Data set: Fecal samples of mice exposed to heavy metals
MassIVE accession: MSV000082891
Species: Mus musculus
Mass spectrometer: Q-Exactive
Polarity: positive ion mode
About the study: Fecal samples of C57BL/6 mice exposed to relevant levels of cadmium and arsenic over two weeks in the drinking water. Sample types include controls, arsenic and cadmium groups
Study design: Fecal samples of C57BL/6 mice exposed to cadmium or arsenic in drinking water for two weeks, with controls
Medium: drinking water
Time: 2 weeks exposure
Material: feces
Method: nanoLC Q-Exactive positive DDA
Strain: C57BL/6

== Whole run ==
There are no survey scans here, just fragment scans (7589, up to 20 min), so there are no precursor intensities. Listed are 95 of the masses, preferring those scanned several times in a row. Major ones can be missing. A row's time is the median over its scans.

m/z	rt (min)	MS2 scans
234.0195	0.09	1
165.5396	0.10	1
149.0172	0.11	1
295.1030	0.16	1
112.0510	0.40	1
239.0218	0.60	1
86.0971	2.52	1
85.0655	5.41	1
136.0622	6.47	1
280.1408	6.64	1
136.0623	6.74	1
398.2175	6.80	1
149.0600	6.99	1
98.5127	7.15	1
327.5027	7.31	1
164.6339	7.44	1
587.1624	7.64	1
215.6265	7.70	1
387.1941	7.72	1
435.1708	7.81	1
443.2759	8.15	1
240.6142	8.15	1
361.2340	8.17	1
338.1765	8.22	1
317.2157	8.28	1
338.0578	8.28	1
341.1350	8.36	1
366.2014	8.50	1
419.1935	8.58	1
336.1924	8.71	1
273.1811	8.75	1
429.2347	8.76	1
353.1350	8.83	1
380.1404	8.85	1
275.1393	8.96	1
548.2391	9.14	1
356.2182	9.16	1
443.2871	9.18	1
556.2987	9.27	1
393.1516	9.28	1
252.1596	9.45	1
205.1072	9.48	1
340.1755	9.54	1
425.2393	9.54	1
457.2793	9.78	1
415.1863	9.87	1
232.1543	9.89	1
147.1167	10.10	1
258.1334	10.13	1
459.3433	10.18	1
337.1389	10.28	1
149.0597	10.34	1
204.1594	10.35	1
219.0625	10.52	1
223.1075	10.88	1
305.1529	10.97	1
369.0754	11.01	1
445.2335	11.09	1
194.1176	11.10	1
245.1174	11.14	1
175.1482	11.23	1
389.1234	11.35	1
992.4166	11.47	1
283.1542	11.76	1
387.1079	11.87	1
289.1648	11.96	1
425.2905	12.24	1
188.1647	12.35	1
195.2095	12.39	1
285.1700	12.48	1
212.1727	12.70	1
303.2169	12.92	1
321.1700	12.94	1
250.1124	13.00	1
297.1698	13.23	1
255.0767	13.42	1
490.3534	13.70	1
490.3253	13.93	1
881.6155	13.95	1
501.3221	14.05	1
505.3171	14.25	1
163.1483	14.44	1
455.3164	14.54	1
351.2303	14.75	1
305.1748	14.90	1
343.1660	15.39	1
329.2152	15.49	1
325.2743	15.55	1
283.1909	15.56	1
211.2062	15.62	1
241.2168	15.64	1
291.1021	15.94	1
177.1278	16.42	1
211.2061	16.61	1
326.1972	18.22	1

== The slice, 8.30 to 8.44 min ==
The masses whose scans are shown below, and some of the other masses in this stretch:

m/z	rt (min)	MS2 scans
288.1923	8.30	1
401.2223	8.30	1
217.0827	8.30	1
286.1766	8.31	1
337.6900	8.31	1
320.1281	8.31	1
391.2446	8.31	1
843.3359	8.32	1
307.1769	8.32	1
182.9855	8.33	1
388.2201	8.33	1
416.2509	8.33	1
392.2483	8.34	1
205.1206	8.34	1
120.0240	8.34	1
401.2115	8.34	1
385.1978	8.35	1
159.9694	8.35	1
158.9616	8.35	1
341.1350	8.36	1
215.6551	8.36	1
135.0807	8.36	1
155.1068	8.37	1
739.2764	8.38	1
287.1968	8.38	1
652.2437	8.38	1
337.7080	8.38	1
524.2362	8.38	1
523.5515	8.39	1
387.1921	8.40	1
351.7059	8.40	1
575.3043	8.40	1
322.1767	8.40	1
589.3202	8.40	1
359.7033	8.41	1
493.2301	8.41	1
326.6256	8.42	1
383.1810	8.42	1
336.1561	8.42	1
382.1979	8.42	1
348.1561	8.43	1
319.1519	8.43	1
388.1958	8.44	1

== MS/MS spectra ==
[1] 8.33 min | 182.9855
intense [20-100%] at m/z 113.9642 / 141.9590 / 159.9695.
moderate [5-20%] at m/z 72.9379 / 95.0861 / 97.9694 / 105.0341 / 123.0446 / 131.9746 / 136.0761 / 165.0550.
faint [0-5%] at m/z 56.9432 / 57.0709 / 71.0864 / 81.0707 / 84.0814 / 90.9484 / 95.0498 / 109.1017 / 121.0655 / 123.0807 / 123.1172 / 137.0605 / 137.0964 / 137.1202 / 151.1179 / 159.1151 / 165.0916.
Reads as inorganic or metal-containing ion. (p = 0.80)

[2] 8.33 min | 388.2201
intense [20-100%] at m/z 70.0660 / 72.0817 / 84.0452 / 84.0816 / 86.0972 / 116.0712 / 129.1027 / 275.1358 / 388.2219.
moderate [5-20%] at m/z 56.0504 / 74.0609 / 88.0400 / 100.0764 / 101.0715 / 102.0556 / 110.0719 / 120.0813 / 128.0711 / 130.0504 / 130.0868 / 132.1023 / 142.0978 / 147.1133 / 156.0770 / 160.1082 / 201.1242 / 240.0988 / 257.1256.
Small ions: 160.1082 C6H14N3O2+, 156.0770 C6H10N3O2+, 147.1133 C6H15N2O2+, 142.0978 C6H12N3O+, 130.0868 C6H12NO2+, 130.0504 C5H8NO3+, 128.0711 C6H10NO2+, 120.0813 C8H10N+, 116.0712 C5H10NO2+, 110.0719 C5H8N3+, 102.0556 C4H8NO2+, 101.0715 C4H9N2O+, 100.0764 C5H10NO+, 88.0400 C3H6NO2+, 86.0972 C5H12N+, 84.0816 C5H10N+, 84.0452 C4H6NO+, 74.0609 C3H8NO+, 72.0817 C4H10N+, 70.0660 C4H8N+, 56.0504 C3H6N+. Often a marker: 86.0972 (leucine or isoleucine immonium), 84.0816 (lysine or pipecolate immonium), 84.0452 (glutamate or glutamine fragment); isomers are possible. Candidate ion formulas, none certain: C16H30N5O6+ 0.20.

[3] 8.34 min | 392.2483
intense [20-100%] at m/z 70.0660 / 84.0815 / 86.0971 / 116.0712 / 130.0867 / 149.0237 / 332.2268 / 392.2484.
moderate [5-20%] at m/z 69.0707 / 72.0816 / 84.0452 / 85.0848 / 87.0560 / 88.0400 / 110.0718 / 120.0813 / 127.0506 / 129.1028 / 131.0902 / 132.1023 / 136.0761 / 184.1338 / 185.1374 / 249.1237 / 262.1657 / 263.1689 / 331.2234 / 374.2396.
Mass differences fit C2H4O2 to 332.2268. Small ions: 129.1028 C6H13N2O+, 127.0506 C5H7N2O2+, 120.0813 C8H10N+, 116.0712 C5H10NO2+, 110.0718 C5H8N3+, 88.0400 C3H6NO2+, 87.0560 C3H7N2O+, 86.0971 C5H12N+, 84.0815 C5H10N+, 84.0452 C4H6NO+, 72.0816 C4H10N+, 70.0660 C4H8N+, 69.0707 C5H9+. Often a marker: 110.0718 (histidine immonium), 86.0971 (leucine or isoleucine immonium), 84.0815 (lysine or pipecolate immonium); isomers are possible. Candidate ion formulas, none certain: C19H38NO5S+ 0.24.

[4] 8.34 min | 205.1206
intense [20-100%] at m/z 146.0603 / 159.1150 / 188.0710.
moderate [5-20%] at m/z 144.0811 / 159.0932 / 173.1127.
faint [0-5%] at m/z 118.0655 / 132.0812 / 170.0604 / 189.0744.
Tentative composition C9H13N6+. Possibly formed in the source. Much of the strong signal is not assigned to this ion.

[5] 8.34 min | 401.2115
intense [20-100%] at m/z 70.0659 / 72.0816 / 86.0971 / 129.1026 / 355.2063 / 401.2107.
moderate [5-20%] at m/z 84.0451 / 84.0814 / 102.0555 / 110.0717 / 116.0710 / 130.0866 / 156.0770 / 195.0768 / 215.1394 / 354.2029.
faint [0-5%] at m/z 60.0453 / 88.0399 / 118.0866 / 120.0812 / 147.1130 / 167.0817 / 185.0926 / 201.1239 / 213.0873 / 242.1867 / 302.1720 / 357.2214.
Mass differences fit CH2O2 to 355.2063. Small ions: 156.0770 C6H10N3O2+, 147.1130 C6H15N2O2+, 120.0812 C8H10N+, 118.0866 C5H12NO2+, 116.0710 C5H10NO2+, 110.0717 C5H8N3+, 102.0555 C4H8NO2+, 88.0399 C3H6NO2+, 86.0971 C5H12N+, 84.0814 C5H10N+, 84.0451 C4H6NO+, 72.0816 C4H10N+, 70.0659 C4H8N+, 60.0453 C2H6NO+. Often a marker: 86.0971 (leucine or isoleucine immonium), 84.0814 (lysine or pipecolate immonium), 84.0451 (glutamate or glutamine fragment); isomers are possible.

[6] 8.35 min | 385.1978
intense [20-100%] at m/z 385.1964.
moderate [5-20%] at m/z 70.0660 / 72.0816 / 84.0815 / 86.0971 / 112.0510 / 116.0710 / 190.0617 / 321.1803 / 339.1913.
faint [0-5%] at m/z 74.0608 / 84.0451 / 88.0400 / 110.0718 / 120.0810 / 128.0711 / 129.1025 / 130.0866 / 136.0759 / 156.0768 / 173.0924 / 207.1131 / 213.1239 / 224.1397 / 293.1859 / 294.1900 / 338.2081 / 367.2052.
Small ions: 173.0924 C7H13N2O3+, 156.0768 C6H10N3O2+, 128.0711 C6H10NO2+, 120.0810 C8H10N+, 116.0710 C5H10NO2+, 112.0510 C4H6N3O+, 110.0718 C5H8N3+, 88.0400 C3H6NO2+, 86.0971 C5H12N+, 84.0815 C5H10N+, 84.0451 C4H6NO+, 74.0608 C3H8NO+, 72.0816 C4H10N+, 70.0660 C4H8N+. Often a marker: 110.0718 (histidine immonium), 86.0971 (leucine or isoleucine immonium), 84.0815 (lysine or pipecolate immonium); isomers are possible.

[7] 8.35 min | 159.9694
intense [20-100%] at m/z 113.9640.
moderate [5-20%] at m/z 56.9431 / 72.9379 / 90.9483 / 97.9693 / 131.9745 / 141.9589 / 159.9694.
Reads as inorganic or metal-containing ion. (p = 0.80)

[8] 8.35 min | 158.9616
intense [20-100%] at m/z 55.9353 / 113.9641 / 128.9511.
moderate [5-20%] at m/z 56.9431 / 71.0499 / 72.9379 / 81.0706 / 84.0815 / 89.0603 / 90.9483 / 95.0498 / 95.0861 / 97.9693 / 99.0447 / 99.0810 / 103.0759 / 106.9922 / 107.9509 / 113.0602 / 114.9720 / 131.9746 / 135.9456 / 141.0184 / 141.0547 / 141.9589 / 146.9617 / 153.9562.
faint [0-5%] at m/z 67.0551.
Reads as salt cluster ion. (p = 0.80)

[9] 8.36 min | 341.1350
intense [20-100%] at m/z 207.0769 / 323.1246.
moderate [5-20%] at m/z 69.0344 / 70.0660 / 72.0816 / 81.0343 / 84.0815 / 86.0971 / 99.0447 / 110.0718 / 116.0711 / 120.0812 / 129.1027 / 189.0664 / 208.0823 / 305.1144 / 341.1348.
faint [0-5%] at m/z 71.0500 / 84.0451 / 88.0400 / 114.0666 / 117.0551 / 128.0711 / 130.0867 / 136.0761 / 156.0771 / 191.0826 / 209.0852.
Tentative composition C15H21N2O7+. (p = 0.57).
Annotated peaks:
69.0344 = C4H5O+
70.0660 = C4H8N+
71.0500 = C4H7O+
72.0816 = C4H10N+
81.0343 = C5H5O+
84.0815 = C5H10N+
86.0971 = C5H12N+
99.0447 = C5H7O2+
116.0711 = C5H10NO2+
120.0812 = C8H10N+
129.1027 = C6H13N2O+
189.0664 = C10H9N2O2+
191.0826 = C10H11N2O2+
207.0769 = C10H11N2O3+
305.1144 = C15H17N2O5+ loss of 2 H2O
323.1246 = C15H19N2O6+ loss of H2O
341.1348 = precursor
Candidates for C15H20N2O7 [M+H]+, with the chance of each:
Cc1cc2[nH]c(=O)c(=O)n(CC(O)C(O)C(O)CO)c2cc1CO (in silico): 12%
not listed: 88%

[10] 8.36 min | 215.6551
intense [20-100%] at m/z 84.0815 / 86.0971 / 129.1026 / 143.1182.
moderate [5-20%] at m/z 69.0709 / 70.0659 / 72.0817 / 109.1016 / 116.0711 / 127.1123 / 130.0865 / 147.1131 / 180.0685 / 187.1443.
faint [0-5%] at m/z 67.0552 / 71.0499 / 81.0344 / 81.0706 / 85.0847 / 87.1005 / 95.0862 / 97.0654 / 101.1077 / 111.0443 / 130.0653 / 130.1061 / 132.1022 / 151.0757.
No annotation.

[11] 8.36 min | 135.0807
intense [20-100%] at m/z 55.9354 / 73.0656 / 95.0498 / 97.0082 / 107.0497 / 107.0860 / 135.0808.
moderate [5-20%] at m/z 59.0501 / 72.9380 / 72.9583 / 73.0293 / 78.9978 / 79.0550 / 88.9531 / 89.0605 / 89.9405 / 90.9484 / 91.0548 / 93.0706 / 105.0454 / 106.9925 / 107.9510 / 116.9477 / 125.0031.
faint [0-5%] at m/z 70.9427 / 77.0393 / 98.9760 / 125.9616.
Composition C9H11O+; not identified further.

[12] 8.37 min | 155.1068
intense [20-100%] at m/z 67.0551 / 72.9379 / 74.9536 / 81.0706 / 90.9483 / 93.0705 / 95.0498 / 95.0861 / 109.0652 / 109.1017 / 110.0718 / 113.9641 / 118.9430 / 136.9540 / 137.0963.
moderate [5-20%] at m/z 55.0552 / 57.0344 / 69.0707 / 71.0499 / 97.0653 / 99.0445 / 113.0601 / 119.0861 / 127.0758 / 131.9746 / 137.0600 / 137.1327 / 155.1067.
C9H15O2+; most likely C9H14O2 as [M+H]+. No structure assigned. (p = 0.85).
Annotated peaks:
55.0552 = C4H7+
57.0344 = C3H5O+ loss of C6H10O
67.0551 = C5H7+ loss of C4H8O2
69.0707 = C5H9+ loss of C4H6O2
71.0499 = C4H7O+ loss of C5H8O
81.0706 = C6H9+ loss of C3H6O2
93.0705 = C7H9+ loss of C2H6O2
95.0498 = C6H7O+ loss of C3H8O
95.0861 = C7H11+ loss of C2H4O2
97.0653 = C6H9O+ loss of C3H6O
99.0445 = C5H7O2+ loss of C4H8
109.0652 = C7H9O+ loss of C2H6O
109.1017 = C8H13+ loss of CH2O2
113.0601 = C6H9O2+ loss of C3H6
119.0861 = C9H11+ loss of 2 H2O
127.0758 = C7H11O2+ loss of C2H4
137.0963 = C9H13O+ loss of H2O
155.1067 = precursor

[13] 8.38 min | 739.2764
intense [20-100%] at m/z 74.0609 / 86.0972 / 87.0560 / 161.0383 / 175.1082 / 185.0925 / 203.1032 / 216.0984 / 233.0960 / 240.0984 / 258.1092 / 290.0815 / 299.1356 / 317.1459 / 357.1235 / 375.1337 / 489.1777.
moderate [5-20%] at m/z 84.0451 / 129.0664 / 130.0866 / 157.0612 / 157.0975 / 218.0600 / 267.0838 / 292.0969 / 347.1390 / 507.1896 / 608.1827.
C27H47N8O12S2+; most likely C27H46N8O12S2 as [M+H]+. No structure assigned. (p = 0.73).
Annotated peaks:
74.0609 = C3H8NO+
84.0451 = C4H6NO+
86.0972 = C5H12N+
87.0560 = C3H7N2O+
129.0664 = C5H9N2O2+
130.0866 = C6H12NO2+
157.0612 = C6H9N2O3+
157.0975 = C7H13N2O2+
161.0383 = C5H9N2O2S+
175.1082 = C7H15N2O3+
185.0925 = C8H13N2O3+
203.1032 = C8H15N2O4+
216.0984 = C8H14N3O4+
240.0984 = C10H14N3O4+
258.1092 = C10H16N3O5+
608.1827 = C21H34N7O10S2+

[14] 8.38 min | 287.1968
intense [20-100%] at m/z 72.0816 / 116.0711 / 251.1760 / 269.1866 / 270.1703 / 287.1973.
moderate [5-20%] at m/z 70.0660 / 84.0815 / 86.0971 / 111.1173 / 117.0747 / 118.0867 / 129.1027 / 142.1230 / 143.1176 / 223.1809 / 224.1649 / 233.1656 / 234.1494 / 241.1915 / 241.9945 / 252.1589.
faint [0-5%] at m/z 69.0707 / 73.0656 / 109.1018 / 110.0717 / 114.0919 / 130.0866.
Tentatively the lipid FA 10:2;O3 amide of putrescine (C14H26N2O4, [M+H]+). (p = 0.74).
Annotated peaks:
69.0707 = C5H9+
70.0660 = C4H8N+
72.0816 = C4H10N+
73.0656 = C4H9O+
84.0815 = C5H10N+
86.0971 = C5H12N+
109.1018 = C8H13+
111.1173 = C8H15+
114.0919 = C6H12NO+
116.0711 = C5H10NO2+
118.0867 = C5H12NO2+
129.1027 = C6H13N2O+
130.0866 = C6H12NO2+
142.1230 = C8H16NO+
143.1176 = C7H15N2O+
223.1809 = C13H23N2O+ loss of CH2O2 + H2O
224.1649 = C13H22NO2+ loss of CH5NO2
233.1656 = C14H21N2O+ loss of 3 H2O
234.1494 = C14H20NO2+ loss of 2 H2O + NH3
241.1915 = C13H25N2O2+ loss of CH2O2
251.1760 = C14H23N2O2+ loss of 2 H2O
269.1866 = C14H25N2O3+ loss of H2O
270.1703 = C14H24NO4+ loss of NH3
287.1973 = precursor

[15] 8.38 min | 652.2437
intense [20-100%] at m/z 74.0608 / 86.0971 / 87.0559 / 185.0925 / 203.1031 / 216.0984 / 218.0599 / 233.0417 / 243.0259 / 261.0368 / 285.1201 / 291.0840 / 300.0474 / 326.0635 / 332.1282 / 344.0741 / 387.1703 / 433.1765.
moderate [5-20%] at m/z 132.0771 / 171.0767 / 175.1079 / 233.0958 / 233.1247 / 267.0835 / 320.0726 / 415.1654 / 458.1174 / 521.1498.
Small ions: 171.0767 C7H11N2O3+, 87.0559 C3H7N2O+, 86.0971 C5H12N+, 74.0608 C3H8NO+.

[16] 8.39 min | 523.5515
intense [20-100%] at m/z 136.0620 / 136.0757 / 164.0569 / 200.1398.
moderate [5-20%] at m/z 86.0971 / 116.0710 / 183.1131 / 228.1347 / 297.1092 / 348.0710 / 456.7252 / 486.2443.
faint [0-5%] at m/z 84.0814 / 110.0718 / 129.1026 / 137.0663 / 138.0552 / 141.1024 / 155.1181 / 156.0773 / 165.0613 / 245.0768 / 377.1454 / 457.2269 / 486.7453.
Small ions: 116.0710 C5H10NO2+, 86.0971 C5H12N+.

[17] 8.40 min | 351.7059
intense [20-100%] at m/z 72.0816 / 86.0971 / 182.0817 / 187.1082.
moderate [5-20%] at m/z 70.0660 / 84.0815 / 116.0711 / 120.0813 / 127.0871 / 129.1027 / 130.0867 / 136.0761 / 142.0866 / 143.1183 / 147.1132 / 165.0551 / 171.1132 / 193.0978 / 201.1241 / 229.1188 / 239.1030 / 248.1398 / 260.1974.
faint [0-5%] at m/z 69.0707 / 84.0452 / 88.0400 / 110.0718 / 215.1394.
Small ions: 147.1132 C6H15N2O2+, 127.0871 C6H11N2O+, 120.0813 C8H10N+, 116.0711 C5H10NO2+, 86.0971 C5H12N+, 84.0815 C5H10N+, 72.0816 C4H10N+, 70.0660 C4H8N+. Often a marker: 86.0971 (leucine or isoleucine immonium), 84.0815 (lysine or pipecolate immonium), 70.0660 (proline immonium); isomers are possible.

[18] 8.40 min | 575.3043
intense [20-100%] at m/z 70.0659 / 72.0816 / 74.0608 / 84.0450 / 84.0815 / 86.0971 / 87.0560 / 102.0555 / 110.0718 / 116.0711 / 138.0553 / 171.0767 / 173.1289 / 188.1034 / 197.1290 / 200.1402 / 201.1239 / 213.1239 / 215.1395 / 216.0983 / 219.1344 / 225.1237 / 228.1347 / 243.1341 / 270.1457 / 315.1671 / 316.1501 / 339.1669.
Composition C24H43N6O10+; not identified further. (p = 0.99).
Annotated peaks:
70.0659 = C4H8N+
72.0816 = C4H10N+
74.0608 = C3H8NO+
84.0450 = C4H6NO+
84.0815 = C5H10N+
86.0971 = C5H12N+
87.0560 = C3H7N2O+
102.0555 = C4H8NO2+
110.0718 = C5H8N3+
116.0711 = C5H10NO2+
138.0553 = C7H8NO2+
171.0767 = C7H11N2O3+
173.1289 = C8H17N2O2+
188.1034 = C7H14N3O3+
197.1290 = C10H17N2O2+
200.1402 = C9H18N3O2+
201.1239 = C9H17N2O3+
213.1239 = C10H17N2O3+
215.1395 = C10H19N2O3+
216.0983 = C8H14N3O4+
219.1344 = C9H19N2O4+
225.1237 = C11H17N2O3+
228.1347 = C10H18N3O3+
243.1341 = C11H19N2O4+
270.1457 = C12H20N3O4+

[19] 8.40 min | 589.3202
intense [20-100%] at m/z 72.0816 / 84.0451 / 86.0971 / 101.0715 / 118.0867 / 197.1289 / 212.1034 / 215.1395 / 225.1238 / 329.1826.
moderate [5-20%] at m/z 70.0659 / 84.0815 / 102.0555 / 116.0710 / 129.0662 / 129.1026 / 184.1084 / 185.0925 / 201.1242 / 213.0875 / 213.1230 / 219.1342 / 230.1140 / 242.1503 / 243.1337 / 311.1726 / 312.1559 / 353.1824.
Tentative composition C25H45N6O10+. (p = 0.59).
Annotated peaks:
70.0659 = C4H8N+
72.0816 = C4H10N+
84.0451 = C4H6NO+
84.0815 = C5H10N+
86.0971 = C5H12N+
101.0715 = C4H9N2O+
102.0555 = C4H8NO2+
116.0710 = C5H10NO2+
118.0867 = C5H12NO2+
129.0662 = C5H9N2O2+
129.1026 = C6H13N2O+
184.1084 = C8H14N3O2+
185.0925 = C8H13N2O3+
197.1289 = C10H17N2O2+
201.1242 = C9H17N2O3+
212.1034 = C9H14N3O3+
213.0875 = C9H13N2O4+
215.1395 = C10H19N2O3+
219.1342 = C9H19N2O4+
225.1238 = C11H17N2O3+
230.1140 = C9H16N3O4+
242.1503 = C11H20N3O3+
312.1559 = C14H22N3O5+

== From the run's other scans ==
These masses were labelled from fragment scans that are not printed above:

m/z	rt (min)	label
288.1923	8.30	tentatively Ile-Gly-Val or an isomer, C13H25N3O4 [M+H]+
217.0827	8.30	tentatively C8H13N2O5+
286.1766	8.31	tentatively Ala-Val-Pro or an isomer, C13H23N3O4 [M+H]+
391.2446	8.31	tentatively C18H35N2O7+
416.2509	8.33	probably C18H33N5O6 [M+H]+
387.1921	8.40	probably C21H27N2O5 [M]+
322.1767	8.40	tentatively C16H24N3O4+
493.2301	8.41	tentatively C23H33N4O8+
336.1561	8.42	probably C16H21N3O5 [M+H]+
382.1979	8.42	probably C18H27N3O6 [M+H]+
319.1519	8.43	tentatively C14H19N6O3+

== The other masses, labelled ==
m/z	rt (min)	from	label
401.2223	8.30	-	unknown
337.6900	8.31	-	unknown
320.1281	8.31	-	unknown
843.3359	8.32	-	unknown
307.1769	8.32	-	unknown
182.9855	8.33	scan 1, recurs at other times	probably an inorganic or metal-containing ion (perhaps background, or a peak's tail)
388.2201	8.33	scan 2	unknown
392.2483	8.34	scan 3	unknown
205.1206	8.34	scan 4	tentatively C9H13N6+ (the spectrum may be mixed)
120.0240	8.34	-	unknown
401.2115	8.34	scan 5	unknown
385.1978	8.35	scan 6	unknown
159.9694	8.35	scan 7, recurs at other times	probably an inorganic or metal-containing ion (perhaps background, or a peak's tail)
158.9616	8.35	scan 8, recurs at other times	probably a salt cluster ion (perhaps background, or a peak's tail)
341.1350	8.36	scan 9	tentatively C15H21N2O7+
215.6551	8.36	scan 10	unknown
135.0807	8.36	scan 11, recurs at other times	probably C9H11O+ (perhaps background, or a peak's tail)
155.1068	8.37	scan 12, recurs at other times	probably C9H14O2 [M+H]+ (perhaps background, or a peak's tail)
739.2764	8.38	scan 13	probably C27H46N8O12S2 [M+H]+
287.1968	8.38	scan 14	tentatively FA 10:2;O3 amide of putrescine, C14H26N2O4 [M+H]+
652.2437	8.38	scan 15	unknown
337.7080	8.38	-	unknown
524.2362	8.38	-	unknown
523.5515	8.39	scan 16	unknown
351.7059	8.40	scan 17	unknown
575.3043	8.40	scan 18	C24H43N6O10+
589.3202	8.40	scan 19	tentatively C25H45N6O10+
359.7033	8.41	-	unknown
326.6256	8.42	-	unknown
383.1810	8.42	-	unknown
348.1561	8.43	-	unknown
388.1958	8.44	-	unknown